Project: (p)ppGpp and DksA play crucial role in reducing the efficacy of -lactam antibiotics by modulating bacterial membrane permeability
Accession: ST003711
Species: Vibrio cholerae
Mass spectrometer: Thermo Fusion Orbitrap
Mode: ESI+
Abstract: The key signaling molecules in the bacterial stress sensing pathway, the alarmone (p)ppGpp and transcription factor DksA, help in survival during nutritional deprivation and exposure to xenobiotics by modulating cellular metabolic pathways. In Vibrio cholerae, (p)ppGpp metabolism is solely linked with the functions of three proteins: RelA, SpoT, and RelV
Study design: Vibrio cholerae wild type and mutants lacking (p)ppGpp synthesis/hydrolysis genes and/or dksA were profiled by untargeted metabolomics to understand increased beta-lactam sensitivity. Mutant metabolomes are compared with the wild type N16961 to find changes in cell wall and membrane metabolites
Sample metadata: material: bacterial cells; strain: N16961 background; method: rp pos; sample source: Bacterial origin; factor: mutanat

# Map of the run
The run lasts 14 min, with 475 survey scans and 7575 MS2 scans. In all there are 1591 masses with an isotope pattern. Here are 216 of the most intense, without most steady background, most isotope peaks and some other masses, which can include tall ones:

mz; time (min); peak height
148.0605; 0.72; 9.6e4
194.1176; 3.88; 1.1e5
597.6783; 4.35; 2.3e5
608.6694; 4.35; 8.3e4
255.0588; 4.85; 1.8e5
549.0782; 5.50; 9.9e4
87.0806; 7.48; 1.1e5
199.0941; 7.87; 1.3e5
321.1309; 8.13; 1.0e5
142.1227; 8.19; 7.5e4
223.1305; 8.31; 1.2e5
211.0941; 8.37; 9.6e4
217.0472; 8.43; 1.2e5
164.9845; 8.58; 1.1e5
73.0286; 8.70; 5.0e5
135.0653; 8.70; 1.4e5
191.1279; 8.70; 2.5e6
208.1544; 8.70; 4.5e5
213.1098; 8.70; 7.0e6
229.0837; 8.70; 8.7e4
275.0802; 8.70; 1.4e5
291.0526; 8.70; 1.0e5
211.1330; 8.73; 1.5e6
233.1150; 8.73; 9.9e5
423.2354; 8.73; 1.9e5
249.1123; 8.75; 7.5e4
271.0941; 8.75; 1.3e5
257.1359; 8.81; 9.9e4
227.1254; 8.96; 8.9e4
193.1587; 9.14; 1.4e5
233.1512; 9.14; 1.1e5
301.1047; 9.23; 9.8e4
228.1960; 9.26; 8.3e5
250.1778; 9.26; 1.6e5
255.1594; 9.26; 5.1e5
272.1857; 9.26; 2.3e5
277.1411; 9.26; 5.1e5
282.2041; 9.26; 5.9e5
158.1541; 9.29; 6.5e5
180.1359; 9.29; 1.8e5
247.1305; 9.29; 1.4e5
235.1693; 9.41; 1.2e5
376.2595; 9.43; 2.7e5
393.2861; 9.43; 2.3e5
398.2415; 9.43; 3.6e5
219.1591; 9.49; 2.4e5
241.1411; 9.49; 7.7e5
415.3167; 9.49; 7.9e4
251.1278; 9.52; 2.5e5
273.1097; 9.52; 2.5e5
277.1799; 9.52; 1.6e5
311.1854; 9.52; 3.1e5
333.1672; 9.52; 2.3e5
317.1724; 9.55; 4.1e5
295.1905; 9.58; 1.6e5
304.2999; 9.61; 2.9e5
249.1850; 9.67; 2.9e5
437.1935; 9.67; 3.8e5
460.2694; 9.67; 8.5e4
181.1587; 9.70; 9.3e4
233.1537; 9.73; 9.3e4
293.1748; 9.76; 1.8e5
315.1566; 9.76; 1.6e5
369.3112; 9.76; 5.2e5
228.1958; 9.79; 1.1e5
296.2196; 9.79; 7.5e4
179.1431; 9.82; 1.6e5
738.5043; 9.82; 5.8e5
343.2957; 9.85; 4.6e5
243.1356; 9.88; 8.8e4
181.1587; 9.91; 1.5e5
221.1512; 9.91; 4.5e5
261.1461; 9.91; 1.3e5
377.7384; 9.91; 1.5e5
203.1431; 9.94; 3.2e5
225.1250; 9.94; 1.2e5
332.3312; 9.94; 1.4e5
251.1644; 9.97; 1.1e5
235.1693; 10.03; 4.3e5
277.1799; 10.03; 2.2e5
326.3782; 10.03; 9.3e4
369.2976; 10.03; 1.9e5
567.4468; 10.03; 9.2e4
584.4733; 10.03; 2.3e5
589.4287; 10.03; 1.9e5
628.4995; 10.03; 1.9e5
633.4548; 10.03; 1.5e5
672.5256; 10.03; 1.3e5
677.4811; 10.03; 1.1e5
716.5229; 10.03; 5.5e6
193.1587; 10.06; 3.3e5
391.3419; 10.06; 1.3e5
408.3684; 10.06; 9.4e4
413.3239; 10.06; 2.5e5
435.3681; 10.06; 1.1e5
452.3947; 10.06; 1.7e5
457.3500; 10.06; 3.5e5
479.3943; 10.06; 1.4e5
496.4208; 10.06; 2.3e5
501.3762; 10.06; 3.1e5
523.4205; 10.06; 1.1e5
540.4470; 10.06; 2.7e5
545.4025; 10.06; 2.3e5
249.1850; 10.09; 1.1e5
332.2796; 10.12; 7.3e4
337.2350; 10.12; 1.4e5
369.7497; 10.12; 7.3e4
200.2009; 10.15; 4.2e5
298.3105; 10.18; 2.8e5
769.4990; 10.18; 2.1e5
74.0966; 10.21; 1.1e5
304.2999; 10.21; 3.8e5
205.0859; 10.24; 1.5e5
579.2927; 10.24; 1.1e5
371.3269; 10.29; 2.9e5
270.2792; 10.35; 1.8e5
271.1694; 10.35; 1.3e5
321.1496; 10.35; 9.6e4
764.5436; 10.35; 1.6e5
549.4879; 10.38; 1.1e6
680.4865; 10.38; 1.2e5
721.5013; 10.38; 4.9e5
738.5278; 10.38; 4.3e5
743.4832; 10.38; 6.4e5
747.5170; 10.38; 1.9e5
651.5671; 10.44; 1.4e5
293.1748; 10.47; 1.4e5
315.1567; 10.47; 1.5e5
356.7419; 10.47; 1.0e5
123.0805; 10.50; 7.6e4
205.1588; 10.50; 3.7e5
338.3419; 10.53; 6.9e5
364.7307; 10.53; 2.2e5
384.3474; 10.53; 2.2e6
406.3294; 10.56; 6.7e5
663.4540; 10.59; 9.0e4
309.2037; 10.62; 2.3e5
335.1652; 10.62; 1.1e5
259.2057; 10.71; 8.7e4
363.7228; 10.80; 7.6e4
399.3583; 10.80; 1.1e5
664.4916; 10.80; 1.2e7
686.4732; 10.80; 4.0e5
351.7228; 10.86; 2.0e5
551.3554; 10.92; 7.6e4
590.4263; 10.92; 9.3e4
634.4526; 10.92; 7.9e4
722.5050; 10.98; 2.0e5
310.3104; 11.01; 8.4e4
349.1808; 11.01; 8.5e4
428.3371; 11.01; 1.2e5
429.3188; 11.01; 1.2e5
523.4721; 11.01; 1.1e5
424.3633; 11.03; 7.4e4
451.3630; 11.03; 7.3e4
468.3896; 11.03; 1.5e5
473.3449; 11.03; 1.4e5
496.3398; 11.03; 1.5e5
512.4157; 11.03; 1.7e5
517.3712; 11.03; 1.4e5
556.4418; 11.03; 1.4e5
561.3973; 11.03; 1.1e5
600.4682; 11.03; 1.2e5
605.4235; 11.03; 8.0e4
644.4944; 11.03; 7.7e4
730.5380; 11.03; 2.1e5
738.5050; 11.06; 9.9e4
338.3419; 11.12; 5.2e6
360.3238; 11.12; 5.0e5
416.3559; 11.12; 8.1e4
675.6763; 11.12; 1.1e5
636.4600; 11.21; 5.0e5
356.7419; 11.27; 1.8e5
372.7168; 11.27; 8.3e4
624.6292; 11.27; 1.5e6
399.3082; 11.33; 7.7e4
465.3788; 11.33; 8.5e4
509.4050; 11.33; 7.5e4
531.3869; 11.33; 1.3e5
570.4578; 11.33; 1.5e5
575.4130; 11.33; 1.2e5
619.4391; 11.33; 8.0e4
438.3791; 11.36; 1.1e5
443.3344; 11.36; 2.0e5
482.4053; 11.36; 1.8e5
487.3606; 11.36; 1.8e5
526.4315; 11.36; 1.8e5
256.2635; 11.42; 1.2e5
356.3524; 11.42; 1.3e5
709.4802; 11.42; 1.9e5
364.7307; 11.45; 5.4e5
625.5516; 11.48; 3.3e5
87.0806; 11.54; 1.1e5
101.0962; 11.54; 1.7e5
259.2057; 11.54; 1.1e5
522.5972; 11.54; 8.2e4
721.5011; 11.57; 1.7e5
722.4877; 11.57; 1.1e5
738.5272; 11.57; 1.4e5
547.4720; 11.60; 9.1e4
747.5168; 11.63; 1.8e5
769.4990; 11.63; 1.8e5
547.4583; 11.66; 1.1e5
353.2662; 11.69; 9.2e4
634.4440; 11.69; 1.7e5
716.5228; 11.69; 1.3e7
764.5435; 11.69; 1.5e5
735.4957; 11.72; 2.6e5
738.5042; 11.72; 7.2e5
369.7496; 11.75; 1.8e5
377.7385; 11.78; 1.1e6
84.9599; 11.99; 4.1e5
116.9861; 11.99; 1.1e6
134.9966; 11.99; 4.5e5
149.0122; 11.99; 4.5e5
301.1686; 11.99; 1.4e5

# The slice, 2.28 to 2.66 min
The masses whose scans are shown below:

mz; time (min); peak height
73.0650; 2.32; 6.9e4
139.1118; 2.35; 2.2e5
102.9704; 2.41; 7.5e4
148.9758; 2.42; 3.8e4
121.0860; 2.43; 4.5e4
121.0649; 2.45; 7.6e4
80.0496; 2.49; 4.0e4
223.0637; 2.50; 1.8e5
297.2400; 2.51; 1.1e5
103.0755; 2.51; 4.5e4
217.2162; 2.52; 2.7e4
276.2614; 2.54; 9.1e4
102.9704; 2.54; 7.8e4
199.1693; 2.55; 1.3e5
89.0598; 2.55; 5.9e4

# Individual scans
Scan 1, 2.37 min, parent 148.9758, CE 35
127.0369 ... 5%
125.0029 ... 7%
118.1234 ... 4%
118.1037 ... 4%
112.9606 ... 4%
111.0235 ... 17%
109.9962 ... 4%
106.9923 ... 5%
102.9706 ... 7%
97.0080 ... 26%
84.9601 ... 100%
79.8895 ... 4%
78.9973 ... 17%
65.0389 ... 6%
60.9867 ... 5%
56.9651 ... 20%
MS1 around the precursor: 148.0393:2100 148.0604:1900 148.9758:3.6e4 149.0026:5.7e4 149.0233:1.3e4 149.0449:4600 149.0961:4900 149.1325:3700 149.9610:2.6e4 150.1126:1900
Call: Losses from the precursor: CH2O2 + H2O to 84.9601. The spectrum may be mixed.

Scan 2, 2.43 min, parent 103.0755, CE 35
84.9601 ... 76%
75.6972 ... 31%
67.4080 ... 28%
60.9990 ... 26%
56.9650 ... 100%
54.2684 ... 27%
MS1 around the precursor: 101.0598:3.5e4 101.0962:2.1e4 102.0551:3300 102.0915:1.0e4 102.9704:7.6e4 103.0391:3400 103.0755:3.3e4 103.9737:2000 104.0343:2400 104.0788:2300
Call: C5H11O2+; most likely C5H10O2 as [M+H]+. No structure assigned. Much of the strong signal is not assigned to this ion. The spectrum may be mixed.

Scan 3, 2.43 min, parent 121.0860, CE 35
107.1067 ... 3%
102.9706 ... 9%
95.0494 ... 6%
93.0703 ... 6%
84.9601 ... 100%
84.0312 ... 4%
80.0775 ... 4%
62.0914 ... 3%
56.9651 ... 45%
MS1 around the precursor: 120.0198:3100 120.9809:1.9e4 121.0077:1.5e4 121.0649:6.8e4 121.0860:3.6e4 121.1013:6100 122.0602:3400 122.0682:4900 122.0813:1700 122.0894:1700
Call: Composition C5H13O3+; not identified further. Another ion of the same compound would help confirm this. Much of the strong signal is not assigned to this ion. The spectrum may be mixed.

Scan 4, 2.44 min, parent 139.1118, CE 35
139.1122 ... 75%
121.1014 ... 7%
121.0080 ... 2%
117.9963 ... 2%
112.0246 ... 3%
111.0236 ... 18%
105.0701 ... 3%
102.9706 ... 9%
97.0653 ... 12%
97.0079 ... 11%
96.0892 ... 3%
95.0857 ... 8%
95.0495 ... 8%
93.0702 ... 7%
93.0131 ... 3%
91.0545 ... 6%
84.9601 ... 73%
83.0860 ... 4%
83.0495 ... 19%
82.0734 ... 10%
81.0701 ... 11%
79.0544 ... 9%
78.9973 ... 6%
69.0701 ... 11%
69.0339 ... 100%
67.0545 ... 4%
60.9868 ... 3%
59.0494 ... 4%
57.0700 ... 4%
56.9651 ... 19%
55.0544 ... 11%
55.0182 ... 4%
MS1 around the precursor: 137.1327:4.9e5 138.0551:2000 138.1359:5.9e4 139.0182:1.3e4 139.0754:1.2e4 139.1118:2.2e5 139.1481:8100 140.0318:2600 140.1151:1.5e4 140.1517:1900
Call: C9H15O+; most likely C9H14O as [M+H]+. No structure assigned.
Ranked candidates for C9H14O [M+H]+:
Isophorone, CC1=CC(=O)CC(C)(C)C1: 49%
3,4,5-trimethylcyclohex-2-en-1-one, CC1=CC(=O)CC(C)C1C: 9%
3,5-dimethylcyclohept-2-en-1-one, CC1=CC(=O)CCC(C)C1: 5%
5-ethyl-3-methylcyclohex-2-en-1-one, CCC1CC(=O)C=C(C)C1: 5%
none of these: 32%
Peak formulas, by exact mass:
m/z 139.1122 precursor
m/z 121.1014 C9H13+ (H2O lost)
m/z 97.0653 C6H9O+ (C3H6 lost)
m/z 95.0857 C7H11+ (C2H4O lost)
m/z 95.0495 C6H7O+ (C3H8 lost)
m/z 93.0702 C7H9+ (C2H6O lost)
m/z 91.0545 C7H7+
m/z 83.0495 C5H7O+ (C4H8 lost)
m/z 81.0701 C6H9+ (C3H6O lost)
m/z 79.0544 C6H7+ (C3H8O lost)
m/z 69.0701 C5H9+ (C4H6O lost)
m/z 69.0339 C4H5O+ (C5H10 lost)
m/z 59.0494 C3H7O+ (C6H8 lost)
m/z 55.0544 C4H7+ (C5H8O lost)

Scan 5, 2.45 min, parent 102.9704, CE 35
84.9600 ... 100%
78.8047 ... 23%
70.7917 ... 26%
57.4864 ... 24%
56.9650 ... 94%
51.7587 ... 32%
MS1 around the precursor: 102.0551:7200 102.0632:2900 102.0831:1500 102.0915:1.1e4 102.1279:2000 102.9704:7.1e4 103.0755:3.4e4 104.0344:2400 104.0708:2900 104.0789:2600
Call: Reads as inorganic or metal-containing ion.

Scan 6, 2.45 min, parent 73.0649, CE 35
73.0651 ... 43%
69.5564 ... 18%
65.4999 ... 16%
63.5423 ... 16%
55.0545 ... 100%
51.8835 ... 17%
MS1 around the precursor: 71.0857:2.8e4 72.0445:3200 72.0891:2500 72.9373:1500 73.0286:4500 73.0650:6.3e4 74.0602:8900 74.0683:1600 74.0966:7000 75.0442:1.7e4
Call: C4H9O+; most likely C4H8O as [M+H]+. No structure assigned. A better scan would help confirm this.
Ranked candidates for C4H8O [M+H]+:
Butanone, CCC(C)=O: 42%
2-methylpropanal, CC(C)C=O: 10%
none of these: 48%
Peak formulas, by exact mass:
m/z 73.0651 precursor
m/z 55.0545 C4H7+ (H2O lost)

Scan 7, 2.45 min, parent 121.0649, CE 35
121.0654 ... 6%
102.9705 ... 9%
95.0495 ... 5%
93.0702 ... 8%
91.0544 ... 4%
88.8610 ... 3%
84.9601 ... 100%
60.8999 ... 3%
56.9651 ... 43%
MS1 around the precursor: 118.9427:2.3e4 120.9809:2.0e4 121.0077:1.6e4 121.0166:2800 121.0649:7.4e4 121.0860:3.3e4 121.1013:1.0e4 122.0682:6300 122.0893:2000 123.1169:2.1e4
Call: Ion formula probably C8H9O+. The call may need more than this one scan. Much of the strong signal is not assigned to this ion. The spectrum may be mixed.

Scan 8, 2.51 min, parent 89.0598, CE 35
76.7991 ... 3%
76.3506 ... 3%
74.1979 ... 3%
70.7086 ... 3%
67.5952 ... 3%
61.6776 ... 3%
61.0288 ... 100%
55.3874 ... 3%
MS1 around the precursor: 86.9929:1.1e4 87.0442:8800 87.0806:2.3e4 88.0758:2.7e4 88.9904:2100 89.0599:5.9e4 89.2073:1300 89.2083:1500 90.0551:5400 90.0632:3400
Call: Tentatively Ethyl acetate, CCOC(C)=O (C4H8O2, [M+H]+). A better scan would help confirm this.
Ranked candidates for C4H8O2 [M+H]+:
Ethyl acetate, CCOC(C)=O: 54%
Isopropyl formate, CC(C)OC=O: 9%
none of these: 37%
Peak formulas, by exact mass:
m/z 61.0288 C2H5O2+ (C2H4 lost)

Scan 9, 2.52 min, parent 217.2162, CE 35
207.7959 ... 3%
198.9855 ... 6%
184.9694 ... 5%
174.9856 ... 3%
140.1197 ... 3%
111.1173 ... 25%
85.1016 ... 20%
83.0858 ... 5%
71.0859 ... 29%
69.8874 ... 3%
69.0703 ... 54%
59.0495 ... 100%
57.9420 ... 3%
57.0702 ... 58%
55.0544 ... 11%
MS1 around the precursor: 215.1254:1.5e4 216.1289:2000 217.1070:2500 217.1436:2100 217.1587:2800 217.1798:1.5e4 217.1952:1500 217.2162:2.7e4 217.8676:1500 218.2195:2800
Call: C13H29O2+; most likely C13H28O2 as [M+H]+. No structure assigned.
Peak formulas, by exact mass:
m/z 111.1173 C8H15+
m/z 85.1016 C6H13+
m/z 83.0858 C6H11+
m/z 71.0859 C5H11+
m/z 69.0703 C5H9+
m/z 59.0495 C3H7O+
m/z 57.0702 C4H9+
m/z 55.0544 C4H7+

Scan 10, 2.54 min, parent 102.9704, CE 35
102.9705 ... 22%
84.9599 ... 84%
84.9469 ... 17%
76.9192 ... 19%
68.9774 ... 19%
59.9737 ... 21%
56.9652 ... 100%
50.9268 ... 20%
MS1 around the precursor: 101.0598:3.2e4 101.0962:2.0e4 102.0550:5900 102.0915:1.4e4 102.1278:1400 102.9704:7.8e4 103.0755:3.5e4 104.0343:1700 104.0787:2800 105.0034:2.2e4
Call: Reads as inorganic or metal-containing ion. A better scan would help confirm this.

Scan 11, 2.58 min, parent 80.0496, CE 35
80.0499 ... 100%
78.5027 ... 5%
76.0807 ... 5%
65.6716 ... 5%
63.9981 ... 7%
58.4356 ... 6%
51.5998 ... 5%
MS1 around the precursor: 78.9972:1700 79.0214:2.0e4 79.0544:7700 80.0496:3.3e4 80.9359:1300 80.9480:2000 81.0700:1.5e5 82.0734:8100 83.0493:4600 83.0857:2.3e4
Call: Composition C5H6N+; not identified further. A better scan would help confirm this.

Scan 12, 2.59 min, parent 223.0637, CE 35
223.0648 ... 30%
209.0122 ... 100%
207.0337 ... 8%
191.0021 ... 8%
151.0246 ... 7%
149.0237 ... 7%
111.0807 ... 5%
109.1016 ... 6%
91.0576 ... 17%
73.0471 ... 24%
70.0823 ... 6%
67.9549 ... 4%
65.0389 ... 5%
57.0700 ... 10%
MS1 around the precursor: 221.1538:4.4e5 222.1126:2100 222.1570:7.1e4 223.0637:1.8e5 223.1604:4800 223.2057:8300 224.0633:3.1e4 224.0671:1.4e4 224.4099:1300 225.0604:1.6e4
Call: Reads as metal adduct ion.

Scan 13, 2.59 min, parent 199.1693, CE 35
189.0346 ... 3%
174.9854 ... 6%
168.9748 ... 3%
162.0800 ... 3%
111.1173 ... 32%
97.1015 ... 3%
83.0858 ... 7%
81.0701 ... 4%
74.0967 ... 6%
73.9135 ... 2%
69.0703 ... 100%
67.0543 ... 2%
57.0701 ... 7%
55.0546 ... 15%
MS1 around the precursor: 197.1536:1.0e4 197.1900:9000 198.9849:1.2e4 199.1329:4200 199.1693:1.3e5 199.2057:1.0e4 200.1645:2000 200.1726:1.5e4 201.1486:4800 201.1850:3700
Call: C12H23O2+; most likely C12H22O2 as [M+H]+. No structure assigned.
Peak formulas, by exact mass:
m/z 111.1173 C8H15+ (C4H8O2 lost)
m/z 83.0858 C6H11+
m/z 69.0703 C5H9+
m/z 57.0701 C4H9+
m/z 55.0546 C4H7+

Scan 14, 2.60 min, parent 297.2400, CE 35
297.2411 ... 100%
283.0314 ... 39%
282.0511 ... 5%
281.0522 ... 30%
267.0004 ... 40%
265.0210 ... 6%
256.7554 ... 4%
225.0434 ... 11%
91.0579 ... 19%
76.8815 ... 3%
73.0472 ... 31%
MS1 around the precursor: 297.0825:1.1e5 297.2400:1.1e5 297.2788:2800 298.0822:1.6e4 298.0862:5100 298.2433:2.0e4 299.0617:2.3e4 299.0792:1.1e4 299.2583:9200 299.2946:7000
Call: Composition C16H34NaO3+; not identified further. Another ion of the same compound would help confirm this. Much of the strong signal is not assigned to this ion. The spectrum may be mixed.

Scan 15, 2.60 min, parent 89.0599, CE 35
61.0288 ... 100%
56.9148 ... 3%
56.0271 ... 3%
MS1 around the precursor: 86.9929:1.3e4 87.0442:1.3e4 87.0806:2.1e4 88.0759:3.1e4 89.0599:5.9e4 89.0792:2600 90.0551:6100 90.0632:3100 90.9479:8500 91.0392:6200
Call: C4H9O2+; most likely C4H8O2 as [M+H]+. No structure assigned.
Ranked candidates for C4H8O2 [M+H]+:
Ethyl acetate, CCOC(C)=O: 30%
Isopropyl formate, CC(C)OC=O: 9%
1,3-Dioxane, C1COCOC1: 5%
none of these: 56%
Peak formulas, by exact mass:
m/z 61.0288 C2H5O2+ (C2H4 lost)

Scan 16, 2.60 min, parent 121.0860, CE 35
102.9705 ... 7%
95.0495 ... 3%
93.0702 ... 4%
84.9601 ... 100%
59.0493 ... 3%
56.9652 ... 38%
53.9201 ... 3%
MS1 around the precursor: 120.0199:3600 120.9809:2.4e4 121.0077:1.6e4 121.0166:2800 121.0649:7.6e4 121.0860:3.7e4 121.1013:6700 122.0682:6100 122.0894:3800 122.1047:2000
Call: Ion formula probably C5H13O3+. Another ion of the same compound would help confirm this. Much of the strong signal is not assigned to this ion. The spectrum may be mixed.

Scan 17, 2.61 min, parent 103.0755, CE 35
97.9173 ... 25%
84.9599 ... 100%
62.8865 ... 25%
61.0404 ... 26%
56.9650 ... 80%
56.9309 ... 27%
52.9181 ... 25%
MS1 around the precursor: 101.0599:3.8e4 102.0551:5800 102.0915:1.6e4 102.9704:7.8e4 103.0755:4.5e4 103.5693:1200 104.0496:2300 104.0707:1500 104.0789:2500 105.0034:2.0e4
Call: Ion formula probably C5H11O2+. Much of the strong signal is not assigned to this ion. The spectrum may be mixed.

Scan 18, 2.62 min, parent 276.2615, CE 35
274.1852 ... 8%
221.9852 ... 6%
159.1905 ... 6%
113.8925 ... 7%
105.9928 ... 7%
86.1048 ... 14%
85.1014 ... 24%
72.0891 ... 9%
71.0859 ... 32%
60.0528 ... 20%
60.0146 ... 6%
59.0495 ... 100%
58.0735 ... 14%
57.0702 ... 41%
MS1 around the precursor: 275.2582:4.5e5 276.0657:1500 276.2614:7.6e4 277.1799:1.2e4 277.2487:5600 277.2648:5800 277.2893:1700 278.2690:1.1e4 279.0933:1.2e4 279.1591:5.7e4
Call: C16H35O3+; most likely C16H34O3 as [M+H]+. No structure assigned. What was isolated is the M+1 isotope of that ion.

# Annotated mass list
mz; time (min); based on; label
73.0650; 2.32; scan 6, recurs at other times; probably C4H8O [M+H]+ (perhaps background, or a peak's tail)
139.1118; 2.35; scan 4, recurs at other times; probably C9H14O [M+H]+ (perhaps background, or a peak's tail)
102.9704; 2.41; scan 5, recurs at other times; probably an inorganic or metal-containing ion (perhaps background, or a peak's tail)
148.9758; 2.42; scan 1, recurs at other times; unassigned (perhaps background, or a peak's tail)
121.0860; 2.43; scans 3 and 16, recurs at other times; probably C5H13O3+ (the spectrum may be mixed) (perhaps background, or a peak's tail)
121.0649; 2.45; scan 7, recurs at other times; tentatively C8H9O+ (the spectrum may be mixed) (perhaps background, or a peak's tail)
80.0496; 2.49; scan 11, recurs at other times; probably C5H6N+ (perhaps background, or a peak's tail)
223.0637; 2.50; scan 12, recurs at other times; probably a metal adduct ion (perhaps background, or a peak's tail)
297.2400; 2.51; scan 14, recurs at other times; probably C16H34NaO3+ (the spectrum may be mixed) (perhaps background, or a peak's tail)
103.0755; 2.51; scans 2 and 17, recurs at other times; probably C5H10O2 [M+H]+ (the spectrum may be mixed) (perhaps background, or a peak's tail)
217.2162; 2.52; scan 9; probably C13H28O2 [M+H]+
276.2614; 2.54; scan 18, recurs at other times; perhaps an isotope peak of C16H35O3+ (perhaps background, or a peak's tail)
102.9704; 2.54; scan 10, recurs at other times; probably an inorganic or metal-containing ion (perhaps background, or a peak's tail)
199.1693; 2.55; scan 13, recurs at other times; probably C12H22O2 [M+H]+ (perhaps background, or a peak's tail)
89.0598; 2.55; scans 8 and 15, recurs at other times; tentatively Ethyl acetate, C4H8O2 [M+H]+, usually a lab contaminant (perhaps background, or a peak's tail)